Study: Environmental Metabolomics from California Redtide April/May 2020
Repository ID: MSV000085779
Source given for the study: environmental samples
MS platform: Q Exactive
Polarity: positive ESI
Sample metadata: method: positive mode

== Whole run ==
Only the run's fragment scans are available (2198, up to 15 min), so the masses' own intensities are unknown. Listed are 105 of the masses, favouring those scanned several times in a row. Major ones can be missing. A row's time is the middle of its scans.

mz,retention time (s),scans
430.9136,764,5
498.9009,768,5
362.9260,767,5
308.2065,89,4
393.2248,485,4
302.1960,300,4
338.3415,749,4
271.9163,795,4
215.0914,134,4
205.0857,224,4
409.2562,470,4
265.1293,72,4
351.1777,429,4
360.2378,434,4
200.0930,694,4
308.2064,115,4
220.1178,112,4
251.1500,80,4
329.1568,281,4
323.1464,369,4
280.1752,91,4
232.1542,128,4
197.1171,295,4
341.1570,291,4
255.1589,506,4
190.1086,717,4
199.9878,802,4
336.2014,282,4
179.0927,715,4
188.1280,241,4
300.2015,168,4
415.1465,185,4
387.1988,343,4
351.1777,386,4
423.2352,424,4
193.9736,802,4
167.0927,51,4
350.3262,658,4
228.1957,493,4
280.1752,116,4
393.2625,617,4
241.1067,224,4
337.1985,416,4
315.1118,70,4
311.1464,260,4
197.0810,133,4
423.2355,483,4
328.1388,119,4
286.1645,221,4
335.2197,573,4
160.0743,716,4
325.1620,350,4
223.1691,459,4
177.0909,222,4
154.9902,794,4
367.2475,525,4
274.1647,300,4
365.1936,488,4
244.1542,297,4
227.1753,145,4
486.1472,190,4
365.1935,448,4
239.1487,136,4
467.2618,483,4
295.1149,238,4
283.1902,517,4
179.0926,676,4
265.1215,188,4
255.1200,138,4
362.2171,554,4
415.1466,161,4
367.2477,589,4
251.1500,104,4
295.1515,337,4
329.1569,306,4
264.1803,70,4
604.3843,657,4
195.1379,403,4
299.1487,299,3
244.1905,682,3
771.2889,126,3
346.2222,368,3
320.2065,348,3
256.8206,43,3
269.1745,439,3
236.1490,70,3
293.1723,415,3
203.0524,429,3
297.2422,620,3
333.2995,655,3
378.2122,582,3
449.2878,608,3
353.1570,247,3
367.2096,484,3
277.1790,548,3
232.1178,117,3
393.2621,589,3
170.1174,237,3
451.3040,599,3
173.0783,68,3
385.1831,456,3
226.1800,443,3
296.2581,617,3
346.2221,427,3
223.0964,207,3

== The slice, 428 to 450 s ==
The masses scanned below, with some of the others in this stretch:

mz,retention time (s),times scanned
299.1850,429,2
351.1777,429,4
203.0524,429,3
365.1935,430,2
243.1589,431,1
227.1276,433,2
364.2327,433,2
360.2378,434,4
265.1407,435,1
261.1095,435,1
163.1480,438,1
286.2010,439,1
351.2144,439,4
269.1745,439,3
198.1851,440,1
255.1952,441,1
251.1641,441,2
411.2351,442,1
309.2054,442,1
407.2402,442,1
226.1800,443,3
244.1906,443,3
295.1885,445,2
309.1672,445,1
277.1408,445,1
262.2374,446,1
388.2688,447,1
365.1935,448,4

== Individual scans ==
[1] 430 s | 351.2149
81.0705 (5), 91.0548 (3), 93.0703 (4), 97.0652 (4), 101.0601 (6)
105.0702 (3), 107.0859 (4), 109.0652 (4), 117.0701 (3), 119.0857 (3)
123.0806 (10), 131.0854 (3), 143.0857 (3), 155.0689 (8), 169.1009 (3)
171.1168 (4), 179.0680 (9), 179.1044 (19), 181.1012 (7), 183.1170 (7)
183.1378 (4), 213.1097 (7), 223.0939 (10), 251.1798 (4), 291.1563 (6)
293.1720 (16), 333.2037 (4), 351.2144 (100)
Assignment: Fragments with one fitting formula: 171.1168 C13H15+, 143.0857 C11H11+, 131.0854 C10H11+, 119.0857 C9H11+, 117.0701 C9H9+, 109.0652 C7H9O+, 107.0859 C8H11+, 105.0702 C8H9+, 101.0601 C5H9O2+, 97.0652 C6H9O+, 93.0703 C7H9+, 91.0548 C7H7+, 81.0705 C6H9+.

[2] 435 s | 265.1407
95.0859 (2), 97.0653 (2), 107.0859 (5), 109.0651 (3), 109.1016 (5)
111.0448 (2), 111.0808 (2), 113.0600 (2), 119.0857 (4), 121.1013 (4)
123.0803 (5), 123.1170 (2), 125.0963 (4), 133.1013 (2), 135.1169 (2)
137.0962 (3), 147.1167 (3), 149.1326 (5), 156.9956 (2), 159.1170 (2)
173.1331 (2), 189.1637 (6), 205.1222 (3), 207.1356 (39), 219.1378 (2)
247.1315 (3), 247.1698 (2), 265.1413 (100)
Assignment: Ion C13H22NaO4+, likely [M+Na]+ of C13H22O4; structure open. Another ion of the same compound would help confirm this. (p = 0.83).
Peaks: 95.0859: C7H11+ loss of C6H11NaO4; 97.0653: C6H9O+ loss of C7H13NaO3; 107.0859: C8H11+ loss of C5H11NaO4; 109.0651: C7H9O+ loss of C6H13NaO3; 109.1016: C8H13+ loss of C5H9NaO4; 111.0448: C6H7O2+ loss of C7H15NaO2; 111.0808: C7H11O+ loss of C6H11NaO3; 113.0600: C6H9O2+ loss of C7H13NaO2; 119.0857: C9H11+; 123.1170: C9H15+ loss of C4H7NaO4; 125.0963: C8H13O+ loss of C5H9NaO3; 133.1013: C10H13+; 135.1169: C10H15+ loss of C3H7NaO4; 147.1167: C11H15+; 149.1326: C11H17+ loss of C2H5NaO4; 159.1170: C12H15+; 173.1331: C13H17+; 205.1222: C13H17O2+; 207.1356: C11H20NaO2+ loss of C2H2O2; 247.1315: C13H20NaO3+ loss of H2O; 265.1413: precursor

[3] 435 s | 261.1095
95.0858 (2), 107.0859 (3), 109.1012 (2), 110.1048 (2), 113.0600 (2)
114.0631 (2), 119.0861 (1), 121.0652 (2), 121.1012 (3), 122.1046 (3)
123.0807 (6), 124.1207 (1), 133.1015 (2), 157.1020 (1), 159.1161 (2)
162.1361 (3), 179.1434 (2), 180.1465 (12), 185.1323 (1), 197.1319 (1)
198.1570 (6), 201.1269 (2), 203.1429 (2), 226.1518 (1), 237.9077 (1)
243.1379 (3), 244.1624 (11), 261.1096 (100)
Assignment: Ion C13H18NaO4+, likely [M+Na]+ of C13H18O4; structure open.

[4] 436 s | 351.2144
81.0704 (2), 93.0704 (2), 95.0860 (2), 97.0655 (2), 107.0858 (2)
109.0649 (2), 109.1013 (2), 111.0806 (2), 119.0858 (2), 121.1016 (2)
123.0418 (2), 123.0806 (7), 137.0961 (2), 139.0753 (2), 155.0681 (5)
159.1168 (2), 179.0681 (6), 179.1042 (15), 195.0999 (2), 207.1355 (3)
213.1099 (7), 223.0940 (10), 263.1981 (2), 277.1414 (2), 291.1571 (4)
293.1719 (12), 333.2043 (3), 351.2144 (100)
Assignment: Mass differences fit H2O to 333.2043. Fragments with one fitting formula: 159.1168 C12H15+, 119.0858 C9H11+, 111.0806 C7H11O+, 109.1013 C8H13+, 109.0649 C7H9O+, 107.0858 C8H11+, 97.0655 C6H9O+, 95.0860 C7H11+, 93.0704 C7H9+, 81.0704 C6H9+.

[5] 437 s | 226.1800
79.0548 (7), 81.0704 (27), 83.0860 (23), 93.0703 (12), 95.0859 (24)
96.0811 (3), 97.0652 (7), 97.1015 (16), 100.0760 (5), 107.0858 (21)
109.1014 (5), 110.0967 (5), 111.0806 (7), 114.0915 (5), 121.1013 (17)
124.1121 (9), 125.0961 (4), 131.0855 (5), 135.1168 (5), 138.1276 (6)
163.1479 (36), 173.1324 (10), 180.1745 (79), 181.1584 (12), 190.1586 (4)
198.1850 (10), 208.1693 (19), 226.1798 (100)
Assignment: Ion formula C13H24NO2+; adduct and structure open. (p = 1.00).
Peaks: 79.0548: C6H7+ loss of C7H17NO2; 81.0704: C6H9+ loss of C7H15NO2; 83.0860: C6H11+ loss of C7H13NO2; 93.0703: C7H9+ loss of C6H15NO2; 95.0859: C7H11+ loss of C6H13NO2; 96.0811: C6H10N+ loss of C7H14O2; 97.0652: C6H9O+ loss of C7H15NO; 97.1015: C7H13+ loss of C6H11NO2; 100.0760: C5H10NO+ loss of C8H14O; 107.0858: C8H11+ loss of C5H13NO2; 109.1014: C8H13+ loss of C5H11NO2; 110.0967: C7H12N+ loss of C6H12O2; 111.0806: C7H11O+ loss of C6H13NO; 114.0915: C6H12NO+ loss of C7H12O; 124.1121: C8H14N+ loss of C5H10O2; 125.0961: C8H13O+ loss of C5H11NO; 131.0855: C10H11+; 135.1168: C10H15+ loss of C3H9NO2; 138.1276: C9H16N+ loss of C4H8O2; 163.1479: C12H19+ loss of CH5NO2; 173.1324: C13H17+ loss of 2 H2O + NH3; 180.1745: C12H22N+ loss of CH2O2; 181.1584: C12H21O+ loss of CH3NO; 190.1586: C13H20N+ loss of 2 H2O; 198.1850: C12H24NO+ loss of CO; 208.1693: C13H22NO+ loss of H2O; 226.1798: precursor
Possible structures (probability): 13-amino-13-oxotridecanoic acid, NC(=O)CCCCCCCCCCCC(=O)O as [M+H-H2O]+ (in silico): 0.09; azacyclotetradecane-2,14-dione, O=C1CCCCCCCCCCCC(=O)N1 as [M+H]+: 0.03; 12-(methylamino)-12-oxododecanoic acid, CNC(=O)CCCCCCCCCCC(=O)O as [M+H-H2O]+: 0.03; not listed: 0.85

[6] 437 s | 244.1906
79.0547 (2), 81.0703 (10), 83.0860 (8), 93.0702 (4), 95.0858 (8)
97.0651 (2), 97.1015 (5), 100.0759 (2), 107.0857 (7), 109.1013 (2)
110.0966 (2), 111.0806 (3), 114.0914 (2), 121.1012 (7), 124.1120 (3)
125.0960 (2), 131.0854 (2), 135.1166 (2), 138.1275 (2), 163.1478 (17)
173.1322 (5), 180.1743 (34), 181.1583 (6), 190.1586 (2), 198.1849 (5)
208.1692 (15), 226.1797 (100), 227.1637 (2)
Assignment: Ion C13H26NO3+, likely [M+H]+ of C13H25NO3; structure open. (p = 0.99). Likely class: Fatty Acyls.
Peaks: 81.0703: C6H9+ loss of C7H17NO3; 83.0860: C6H11+ loss of C7H15NO3; 95.0858: C7H11+ loss of C6H15NO3; 97.1015: C7H13+ loss of C6H13NO3; 107.0857: C8H11+; 163.1478: C12H19+; 173.1322: C13H17+; 180.1743: C12H22N+ loss of CH2O2 + H2O; 181.1583: C12H21O+ loss of CH5NO2; 198.1849: C12H24NO+ loss of CH2O2; 208.1692: C13H22NO+ loss of 2 H2O; 226.1797: C13H24NO2+ loss of H2O
Possible structures for C13H25NO3 [M+H]+ (probability): 13-amino-13-oxotridecanoic acid, NC(=O)CCCCCCCCCCCC(=O)O (in silico): 0.21; not listed: 0.79

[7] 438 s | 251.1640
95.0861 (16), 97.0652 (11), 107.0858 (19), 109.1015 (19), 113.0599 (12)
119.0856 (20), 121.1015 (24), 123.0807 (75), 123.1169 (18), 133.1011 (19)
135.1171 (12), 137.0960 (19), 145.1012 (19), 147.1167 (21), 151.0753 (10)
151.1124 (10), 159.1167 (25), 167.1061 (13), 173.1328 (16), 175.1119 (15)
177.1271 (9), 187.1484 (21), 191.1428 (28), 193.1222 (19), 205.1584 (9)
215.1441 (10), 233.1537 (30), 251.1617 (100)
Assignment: Mass differences fit H2O to 233.1537, 2 H2O to 215.1441, C2H4O2 to 191.1428, CH2O2 + H2O to 187.1484. Fragments with one fitting formula: 173.1328 C13H17+, 159.1167 C12H15+, 151.1124 C10H15O+, 147.1167 C11H15+, 145.1012 C11H13+, 135.1171 C10H15+, 133.1011 C10H13+, 123.1169 C9H15+, 119.0856 C9H11+, 113.0599 C6H9O2+, 109.1015 C8H13+, 107.0858 C8H11+, 97.0652 C6H9O+, 95.0861 C7H11+.

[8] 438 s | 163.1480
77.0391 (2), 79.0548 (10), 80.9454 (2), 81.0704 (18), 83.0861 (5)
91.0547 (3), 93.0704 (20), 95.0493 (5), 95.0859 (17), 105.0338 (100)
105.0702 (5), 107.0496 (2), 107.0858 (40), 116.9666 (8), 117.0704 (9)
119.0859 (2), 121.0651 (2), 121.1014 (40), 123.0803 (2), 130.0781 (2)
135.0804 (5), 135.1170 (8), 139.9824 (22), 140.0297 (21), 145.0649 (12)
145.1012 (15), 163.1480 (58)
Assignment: Ion formula C12H19+; adduct and structure open. Possibly formed in the source.

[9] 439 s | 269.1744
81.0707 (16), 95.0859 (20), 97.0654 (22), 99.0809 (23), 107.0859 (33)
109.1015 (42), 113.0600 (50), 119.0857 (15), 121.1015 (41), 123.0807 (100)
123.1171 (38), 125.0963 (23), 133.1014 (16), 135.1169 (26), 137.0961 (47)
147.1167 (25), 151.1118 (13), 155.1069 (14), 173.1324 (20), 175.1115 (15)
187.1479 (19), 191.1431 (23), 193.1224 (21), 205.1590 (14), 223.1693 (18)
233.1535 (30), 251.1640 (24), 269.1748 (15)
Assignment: Ion formula C15H25O4+; adduct and structure open. (p = 1.00).
Peaks: 81.0707: C6H9+ loss of C9H16O4; 95.0859: C7H11+ loss of C8H14O4; 97.0654: C6H9O+ loss of C9H16O3; 99.0809: C6H11O+ loss of C9H14O3; 107.0859: C8H11+ loss of C7H14O4; 109.1015: C8H13+ loss of C7H12O4; 113.0600: C6H9O2+ loss of C9H16O2; 119.0857: C9H11+ loss of C6H14O4; 123.1171: C9H15+ loss of C6H10O4; 125.0963: C8H13O+ loss of C7H12O3; 133.1014: C10H13+ loss of C5H12O4; 135.1169: C10H15+ loss of C5H10O4; 147.1167: C11H15+ loss of C4H10O4; 151.1118: C10H15O+ loss of C5H10O3; 155.1069: C9H15O2+ loss of C6H10O2; 173.1324: C13H17+; 175.1115: C12H15O+; 187.1479: C14H19+; 191.1431: C13H19O+ loss of C2H6O3; 193.1224: C12H17O2+ loss of C3H8O2; 205.1590: C14H21O+ loss of CH2O2 + H2O; 223.1693: C14H23O2+ loss of CH2O2; 233.1535: C15H21O2+ loss of 2 H2O; 251.1640: C15H23O3+ loss of H2O; 269.1748: precursor

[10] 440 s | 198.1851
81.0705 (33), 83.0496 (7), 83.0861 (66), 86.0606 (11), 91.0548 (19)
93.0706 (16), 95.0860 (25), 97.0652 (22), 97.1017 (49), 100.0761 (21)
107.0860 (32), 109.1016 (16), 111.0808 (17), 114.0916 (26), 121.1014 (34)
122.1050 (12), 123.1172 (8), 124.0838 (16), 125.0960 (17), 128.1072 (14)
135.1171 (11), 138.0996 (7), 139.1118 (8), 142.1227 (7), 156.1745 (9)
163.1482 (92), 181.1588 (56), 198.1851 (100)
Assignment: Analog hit: 3-hydroxylauric acid | CCCCCCCCCC(O)CC(=O)O | [M+H-H2O]+ | delta -0.9840 | +HN -O. 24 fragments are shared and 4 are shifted. That gives C12H24NO+. Probably O replaced by NH (such as acid to amide); the site is not known. Treat the relationship as a lead only.
Peaks: 81.0705: C6H9+ loss of C6H15NO; 83.0496: C5H7O+ loss of C7H17N; 83.0861: C6H11+ loss of C6H13NO; 86.0606: C4H8NO+ loss of C8H16; 93.0706: C7H9+; 95.0860: C7H11+ loss of C5H13NO; 97.0652: C6H9O+ loss of C6H15N; 97.1017: C7H13+ loss of C5H11NO; 100.0761: C5H10NO+ loss of C7H14; 107.0860: C8H11+; 109.1016: C8H13+ loss of C4H11NO; 111.0808: C7H11O+ loss of C5H13N; 114.0916: C6H12NO+ loss of C6H12; 123.1172: C9H15+ loss of C3H9NO; 125.0960: C8H13O+ loss of C4H11N; 128.1072: C7H14NO+ loss of C5H10; 135.1171: C10H15+; 139.1118: C9H15O+ loss of C3H9N; 142.1227: C8H16NO+ loss of C4H8; 163.1482: C12H19+ loss of H2O + NH3; 181.1588: C12H21O+ loss of NH3; 198.1851: precursor

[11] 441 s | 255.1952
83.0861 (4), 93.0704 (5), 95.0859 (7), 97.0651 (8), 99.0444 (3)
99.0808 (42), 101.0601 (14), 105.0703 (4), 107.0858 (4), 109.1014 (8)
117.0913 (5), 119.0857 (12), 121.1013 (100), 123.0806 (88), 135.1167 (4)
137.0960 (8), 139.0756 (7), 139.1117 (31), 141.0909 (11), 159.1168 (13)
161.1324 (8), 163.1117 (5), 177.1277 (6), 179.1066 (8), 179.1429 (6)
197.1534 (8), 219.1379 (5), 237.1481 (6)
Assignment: Ion formula C15H27O3+; adduct and structure open. (p = 1.00).
Peaks: 93.0704: C7H9+ loss of C8H18O3; 95.0859: C7H11+ loss of C8H16O3; 97.0651: C6H9O+ loss of C9H18O2; 99.0808: C6H11O+ loss of C9H16O2; 101.0601: C5H9O2+ loss of C10H18O; 109.1014: C8H13+ loss of C7H14O3; 117.0913: C6H13O2+ loss of C9H14O; 119.0857: C9H11+; 135.1167: C10H15+ loss of C5H12O3; 139.0756: C8H11O2+ loss of C7H16O; 139.1117: C9H15O+ loss of C6H12O2; 141.0909: C8H13O2+ loss of C7H14O; 159.1168: C12H15+; 161.1324: C12H17+; 177.1277: C12H17O+; 179.1429: C12H19O+ loss of C3H8O2; 197.1534: C12H21O2+ loss of C3H6O

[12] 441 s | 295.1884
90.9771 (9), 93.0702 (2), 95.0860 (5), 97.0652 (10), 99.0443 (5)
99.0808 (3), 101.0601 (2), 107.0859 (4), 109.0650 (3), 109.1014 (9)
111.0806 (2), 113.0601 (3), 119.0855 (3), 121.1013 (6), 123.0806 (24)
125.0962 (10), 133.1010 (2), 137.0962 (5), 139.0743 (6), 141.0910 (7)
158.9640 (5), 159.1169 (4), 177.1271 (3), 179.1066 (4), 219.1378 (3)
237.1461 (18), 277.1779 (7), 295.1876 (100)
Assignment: Mass differences fit H2O to 277.1779. Fragments with one fitting formula: 141.0910 C8H13O2+, 125.0962 C8H13O+, 119.0855 C9H11+, 113.0601 C6H9O2+, 111.0806 C7H11O+, 109.1014 C8H13+, 101.0601 C5H9O2+, 99.0808 C6H11O+, 99.0443 C5H7O2+, 97.0652 C6H9O+, 95.0860 C7H11+, 93.0702 C7H9+.

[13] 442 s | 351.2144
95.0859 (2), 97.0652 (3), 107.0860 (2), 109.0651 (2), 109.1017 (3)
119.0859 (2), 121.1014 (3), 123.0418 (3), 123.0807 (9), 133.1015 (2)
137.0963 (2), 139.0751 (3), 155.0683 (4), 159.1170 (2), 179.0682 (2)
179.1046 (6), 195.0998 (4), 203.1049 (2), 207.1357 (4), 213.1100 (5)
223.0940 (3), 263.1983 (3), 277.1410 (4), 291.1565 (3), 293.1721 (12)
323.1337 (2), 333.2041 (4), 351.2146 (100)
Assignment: Ion formula probably C18H32NaO5+. The call may need more than this one scan. (p = 0.60).
Peaks: 95.0859: C7H11+; 97.0652: C6H9O+; 107.0860: C8H11+; 109.0651: C7H9O+; 109.1017: C8H13+; 119.0859: C9H11+; 123.0418: C5H8NaO2+; 133.1015: C10H13+; 139.0751: C8H11O2+; 155.0683: C6H12NaO3+ loss of C12H20O2; 159.1170: C12H15+; 179.0682: C8H12NaO3+ loss of C10H20O2; 179.1046: C9H16NaO2+ loss of C9H16O3; 195.0998: C9H16NaO3+ loss of C9H16O2; 203.1049: C11H16NaO2+ loss of C7H16O3; 207.1357: C11H20NaO2+ loss of C7H12O3; 213.1100: C9H18NaO4+ loss of C9H14O; 223.0940: C10H16NaO4+ loss of C8H16O; 263.1983: C15H28NaO2+ loss of C3H4O3; 277.1410: C14H22NaO4+ loss of C4H10O; 291.1565: C15H24NaO4+ loss of C3H8O; 293.1721: C15H26NaO4+ loss of C3H6O; 333.2041: C18H30NaO4+ loss of H2O; 351.2146: precursor

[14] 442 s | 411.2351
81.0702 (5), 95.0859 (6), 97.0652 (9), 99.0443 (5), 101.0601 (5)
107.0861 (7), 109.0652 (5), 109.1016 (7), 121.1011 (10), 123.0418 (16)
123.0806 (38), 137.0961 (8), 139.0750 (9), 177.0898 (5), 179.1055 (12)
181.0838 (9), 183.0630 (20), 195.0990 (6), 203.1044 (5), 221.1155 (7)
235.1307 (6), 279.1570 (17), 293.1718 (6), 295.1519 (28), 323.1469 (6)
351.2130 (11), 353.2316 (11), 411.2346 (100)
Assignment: Candidate ion formulas, none certain: C20H36NaO7+, score 0.24. Fragments with one fitting formula: 109.1016 C8H13+, 109.0652 C7H9O+, 107.0861 C8H11+, 101.0601 C5H9O2+, 99.0443 C5H7O2+, 97.0652 C6H9O+, 95.0859 C7H11+, 81.0702 C6H9+.

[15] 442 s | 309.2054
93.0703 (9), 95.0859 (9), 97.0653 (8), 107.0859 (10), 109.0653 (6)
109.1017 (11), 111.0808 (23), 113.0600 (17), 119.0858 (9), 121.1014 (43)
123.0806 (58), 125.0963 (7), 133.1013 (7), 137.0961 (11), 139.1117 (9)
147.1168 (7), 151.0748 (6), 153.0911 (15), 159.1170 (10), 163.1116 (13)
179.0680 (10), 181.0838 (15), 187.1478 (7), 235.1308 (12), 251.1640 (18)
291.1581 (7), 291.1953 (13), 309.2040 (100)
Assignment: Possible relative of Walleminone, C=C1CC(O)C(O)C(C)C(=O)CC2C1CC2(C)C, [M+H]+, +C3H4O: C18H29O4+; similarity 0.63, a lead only. Candidate ion formulas, none certain: C18H29O4+, score 0.89. Assuming C18H29O4+: fragment formulas: 291.1953 C18H27O3+, 251.1640 C15H23O3+, 187.1478 C14H19+, 163.1116 C11H15O+, 159.1170 C12H15+, 153.0911 C9H13O2+, 151.0748 C9H11O2+, 147.1168 C11H15+, 139.1117 C9H15O+, 133.1013 C10H13+, 125.0963 C8H13O+, 119.0858 C9H11+, 113.0600 C6H9O2+, 111.0808 C7H11O+, 109.1017 C8H13+, 109.0653 C7H9O+, 107.0859 C8H11+, 97.0653 C6H9O+, 95.0859 C7H11+, 93.0703 C7H9+. Mass differences fit H2O to 291.1953.

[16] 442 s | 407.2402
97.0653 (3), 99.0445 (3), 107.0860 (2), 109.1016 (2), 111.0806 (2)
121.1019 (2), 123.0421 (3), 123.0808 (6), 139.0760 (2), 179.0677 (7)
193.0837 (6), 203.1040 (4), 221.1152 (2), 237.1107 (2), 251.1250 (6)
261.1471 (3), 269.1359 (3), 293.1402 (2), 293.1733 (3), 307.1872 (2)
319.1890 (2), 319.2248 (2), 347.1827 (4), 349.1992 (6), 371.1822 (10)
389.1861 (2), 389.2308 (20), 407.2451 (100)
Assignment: Mass differences fit H2O to 389.2308. Fragments with one fitting formula: 139.0760 C8H11O2+, 111.0806 C7H11O+, 109.1016 C8H13+, 107.0860 C8H11+, 99.0445 C5H7O2+, 97.0653 C6H9O+.

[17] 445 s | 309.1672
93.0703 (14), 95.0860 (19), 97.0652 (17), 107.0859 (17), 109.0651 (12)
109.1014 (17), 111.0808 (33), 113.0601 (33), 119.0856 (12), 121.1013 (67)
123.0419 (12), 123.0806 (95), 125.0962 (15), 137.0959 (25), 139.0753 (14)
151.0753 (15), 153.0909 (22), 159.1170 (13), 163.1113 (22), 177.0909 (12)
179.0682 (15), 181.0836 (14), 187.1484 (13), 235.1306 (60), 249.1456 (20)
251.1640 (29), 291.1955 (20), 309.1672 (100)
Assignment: Ion C15H26NaO5+, likely [M+Na]+ of C15H26O5; structure open. (p = 0.75).
Peaks: 93.0703: C7H9+; 95.0860: C7H11+; 97.0652: C6H9O+; 107.0859: C8H11+; 109.0651: C7H9O+; 109.1014: C8H13+; 111.0808: C7H11O+ loss of C8H15NaO4; 113.0601: C6H9O2+ loss of C9H17NaO3; 119.0856: C9H11+; 123.0419: C5H8NaO2+ loss of C10H18O3; 125.0962: C8H13O+ loss of C7H13NaO4; 139.0753: C8H11O2+ loss of C7H15NaO3; 151.0753: C9H11O2+; 153.0909: C9H13O2+ loss of C6H13NaO3; 159.1170: C12H15+; 163.1113: C11H15O+; 179.0682: C8H12NaO3+ loss of C7H14O2; 181.0836: C8H14NaO3+ loss of C7H12O2; 187.1484: C14H19+; 235.1306: C12H20NaO3+ loss of C3H6O2; 251.1640: C15H23O3+; 309.1672: precursor

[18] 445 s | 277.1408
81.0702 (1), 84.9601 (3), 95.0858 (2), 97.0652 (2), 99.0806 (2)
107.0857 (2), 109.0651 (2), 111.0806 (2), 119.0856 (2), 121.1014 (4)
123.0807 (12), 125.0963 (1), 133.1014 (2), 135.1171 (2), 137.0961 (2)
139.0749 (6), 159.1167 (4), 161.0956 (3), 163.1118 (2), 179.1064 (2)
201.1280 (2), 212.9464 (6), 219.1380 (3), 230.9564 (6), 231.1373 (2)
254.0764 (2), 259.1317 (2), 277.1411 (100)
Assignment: Ion formula C14H22NaO4+; adduct and structure open. Another ion of the same compound would help confirm this. (p = 0.97).
Peaks: 81.0702: C6H9+ loss of C8H13NaO4; 95.0858: C7H11+ loss of C7H11NaO4; 97.0652: C6H9O+ loss of C8H13NaO3; 99.0806: C6H11O+ loss of C8H11NaO3; 107.0857: C8H11+ loss of C6H11NaO4; 109.0651: C7H9O+ loss of C7H13NaO3; 111.0806: C7H11O+ loss of C7H11NaO3; 119.0856: C9H11+ loss of C5H11NaO4; 125.0963: C8H13O+ loss of C6H9NaO3; 133.1014: C10H13+ loss of C4H9NaO4; 135.1171: C10H15+ loss of C4H7NaO4; 139.0749: C8H11O2+ loss of C6H11NaO2; 159.1167: C12H15+; 161.0956: C11H13O+; 163.1118: C11H15O+ loss of C3H7NaO3; 179.1064: C11H15O2+ loss of C3H7NaO2; 201.1280: C14H17O+; 219.1380: C14H19O2+; 259.1317: C14H20NaO3+ loss of H2O; 277.1411: precursor

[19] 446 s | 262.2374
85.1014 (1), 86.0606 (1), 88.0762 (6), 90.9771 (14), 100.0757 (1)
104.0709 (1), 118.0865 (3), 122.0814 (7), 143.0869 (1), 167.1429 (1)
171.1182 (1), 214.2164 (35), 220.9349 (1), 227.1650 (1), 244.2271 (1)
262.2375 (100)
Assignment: Ion formula probably C14H32NO3+. (p = 0.69).
Peaks: 88.0762: C4H10NO+ loss of C10H22O2; 118.0865: C5H12NO2+ loss of C9H20O; 122.0814: C4H12NO3+ loss of C10H20; 214.2164: C13H28NO+ loss of CH4O2; 262.2375: precursor
Possible structures for C14H32NO3 [M]+ (probability): CCCCCCCCCC[N+](O)(CCO)CCO (in silico): 0.14; not listed: 0.86

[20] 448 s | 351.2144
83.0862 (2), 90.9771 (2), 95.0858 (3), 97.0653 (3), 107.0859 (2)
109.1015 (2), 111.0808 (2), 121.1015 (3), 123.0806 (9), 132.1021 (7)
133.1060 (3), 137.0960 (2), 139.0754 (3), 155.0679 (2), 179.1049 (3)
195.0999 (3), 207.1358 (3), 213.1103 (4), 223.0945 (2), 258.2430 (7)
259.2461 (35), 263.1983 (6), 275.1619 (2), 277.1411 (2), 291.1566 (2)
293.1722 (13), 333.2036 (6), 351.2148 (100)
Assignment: Mass differences fit H2O to 333.2036. Fragments with one fitting formula: 132.1021 C6H14NO2+, 111.0808 C7H11O+, 109.1015 C8H13+, 97.0653 C6H9O+, 95.0858 C7H11+, 83.0862 C6H11+.

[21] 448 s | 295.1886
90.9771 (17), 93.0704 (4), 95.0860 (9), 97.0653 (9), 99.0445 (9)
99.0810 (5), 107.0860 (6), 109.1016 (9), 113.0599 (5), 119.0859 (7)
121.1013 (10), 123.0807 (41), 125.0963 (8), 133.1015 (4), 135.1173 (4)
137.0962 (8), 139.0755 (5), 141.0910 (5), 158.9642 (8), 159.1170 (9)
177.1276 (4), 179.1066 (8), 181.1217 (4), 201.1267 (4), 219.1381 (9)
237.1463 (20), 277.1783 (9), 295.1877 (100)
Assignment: Mass differences fit H2O to 277.1783. Fragments with one fitting formula: 159.1170 C12H15+, 141.0910 C8H13O2+, 125.0963 C8H13O+, 113.0599 C6H9O2+, 109.1016 C8H13+, 99.0810 C6H11O+, 99.0445 C5H7O2+, 97.0653 C6H9O+, 95.0860 C7H11+, 93.0704 C7H9+.

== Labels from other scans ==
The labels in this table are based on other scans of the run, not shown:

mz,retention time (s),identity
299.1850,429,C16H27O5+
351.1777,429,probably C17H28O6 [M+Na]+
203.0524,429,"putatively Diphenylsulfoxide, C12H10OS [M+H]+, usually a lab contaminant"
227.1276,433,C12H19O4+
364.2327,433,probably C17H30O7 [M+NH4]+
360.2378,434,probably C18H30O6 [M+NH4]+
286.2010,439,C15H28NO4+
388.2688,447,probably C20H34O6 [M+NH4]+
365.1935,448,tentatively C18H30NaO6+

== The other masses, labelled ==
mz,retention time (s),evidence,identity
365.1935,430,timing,probably [M+Na]+ of the molecule that gives 360.2378 (C18H30O6)
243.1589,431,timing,probably [M+H]+ of the molecule that gives 265.1407 (C13H22O4)
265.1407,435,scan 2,probably C13H22O4 [M+Na]+
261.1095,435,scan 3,probably C13H18O4 [M+Na]+
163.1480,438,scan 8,probably C12H19+
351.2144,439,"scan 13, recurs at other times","tentatively C18H32NaO5+ (perhaps background, or a peak's tail)"
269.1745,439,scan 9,C15H25O4+
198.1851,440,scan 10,C12H24NO+
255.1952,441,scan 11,C15H27O3+
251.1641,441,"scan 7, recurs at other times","unlabelled (perhaps background, or a peak's tail)"
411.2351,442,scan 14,unlabelled
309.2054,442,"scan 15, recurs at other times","unlabelled (perhaps background, or a peak's tail)"
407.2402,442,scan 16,unlabelled
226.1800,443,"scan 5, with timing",probably [M+H-H2O]+ of the molecule that gives 244.1906 (C13H25NO3)
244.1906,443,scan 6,probably C13H25NO3 [M+H]+
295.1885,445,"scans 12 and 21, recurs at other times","unlabelled (perhaps background, or a peak's tail)"
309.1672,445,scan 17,probably C15H26O5 [M+Na]+
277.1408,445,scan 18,probably C14H22NaO4+
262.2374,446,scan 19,tentatively C14H32NO3+

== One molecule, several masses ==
- At 434 s, 2 masses probably come from one molecule, C18H30O6: 360.2378 [M+NH4]+ and 365.1935 [M+Na]+.
- At 435 s, 2 masses probably come from one molecule, C13H22O4: 265.1407 [M+Na]+ and 243.1589 [M+H]+.
- At 443 s, 2 masses probably come from one molecule, C13H25NO3: 244.1906 [M+H]+ and 226.1800 [M+H-H2O]+.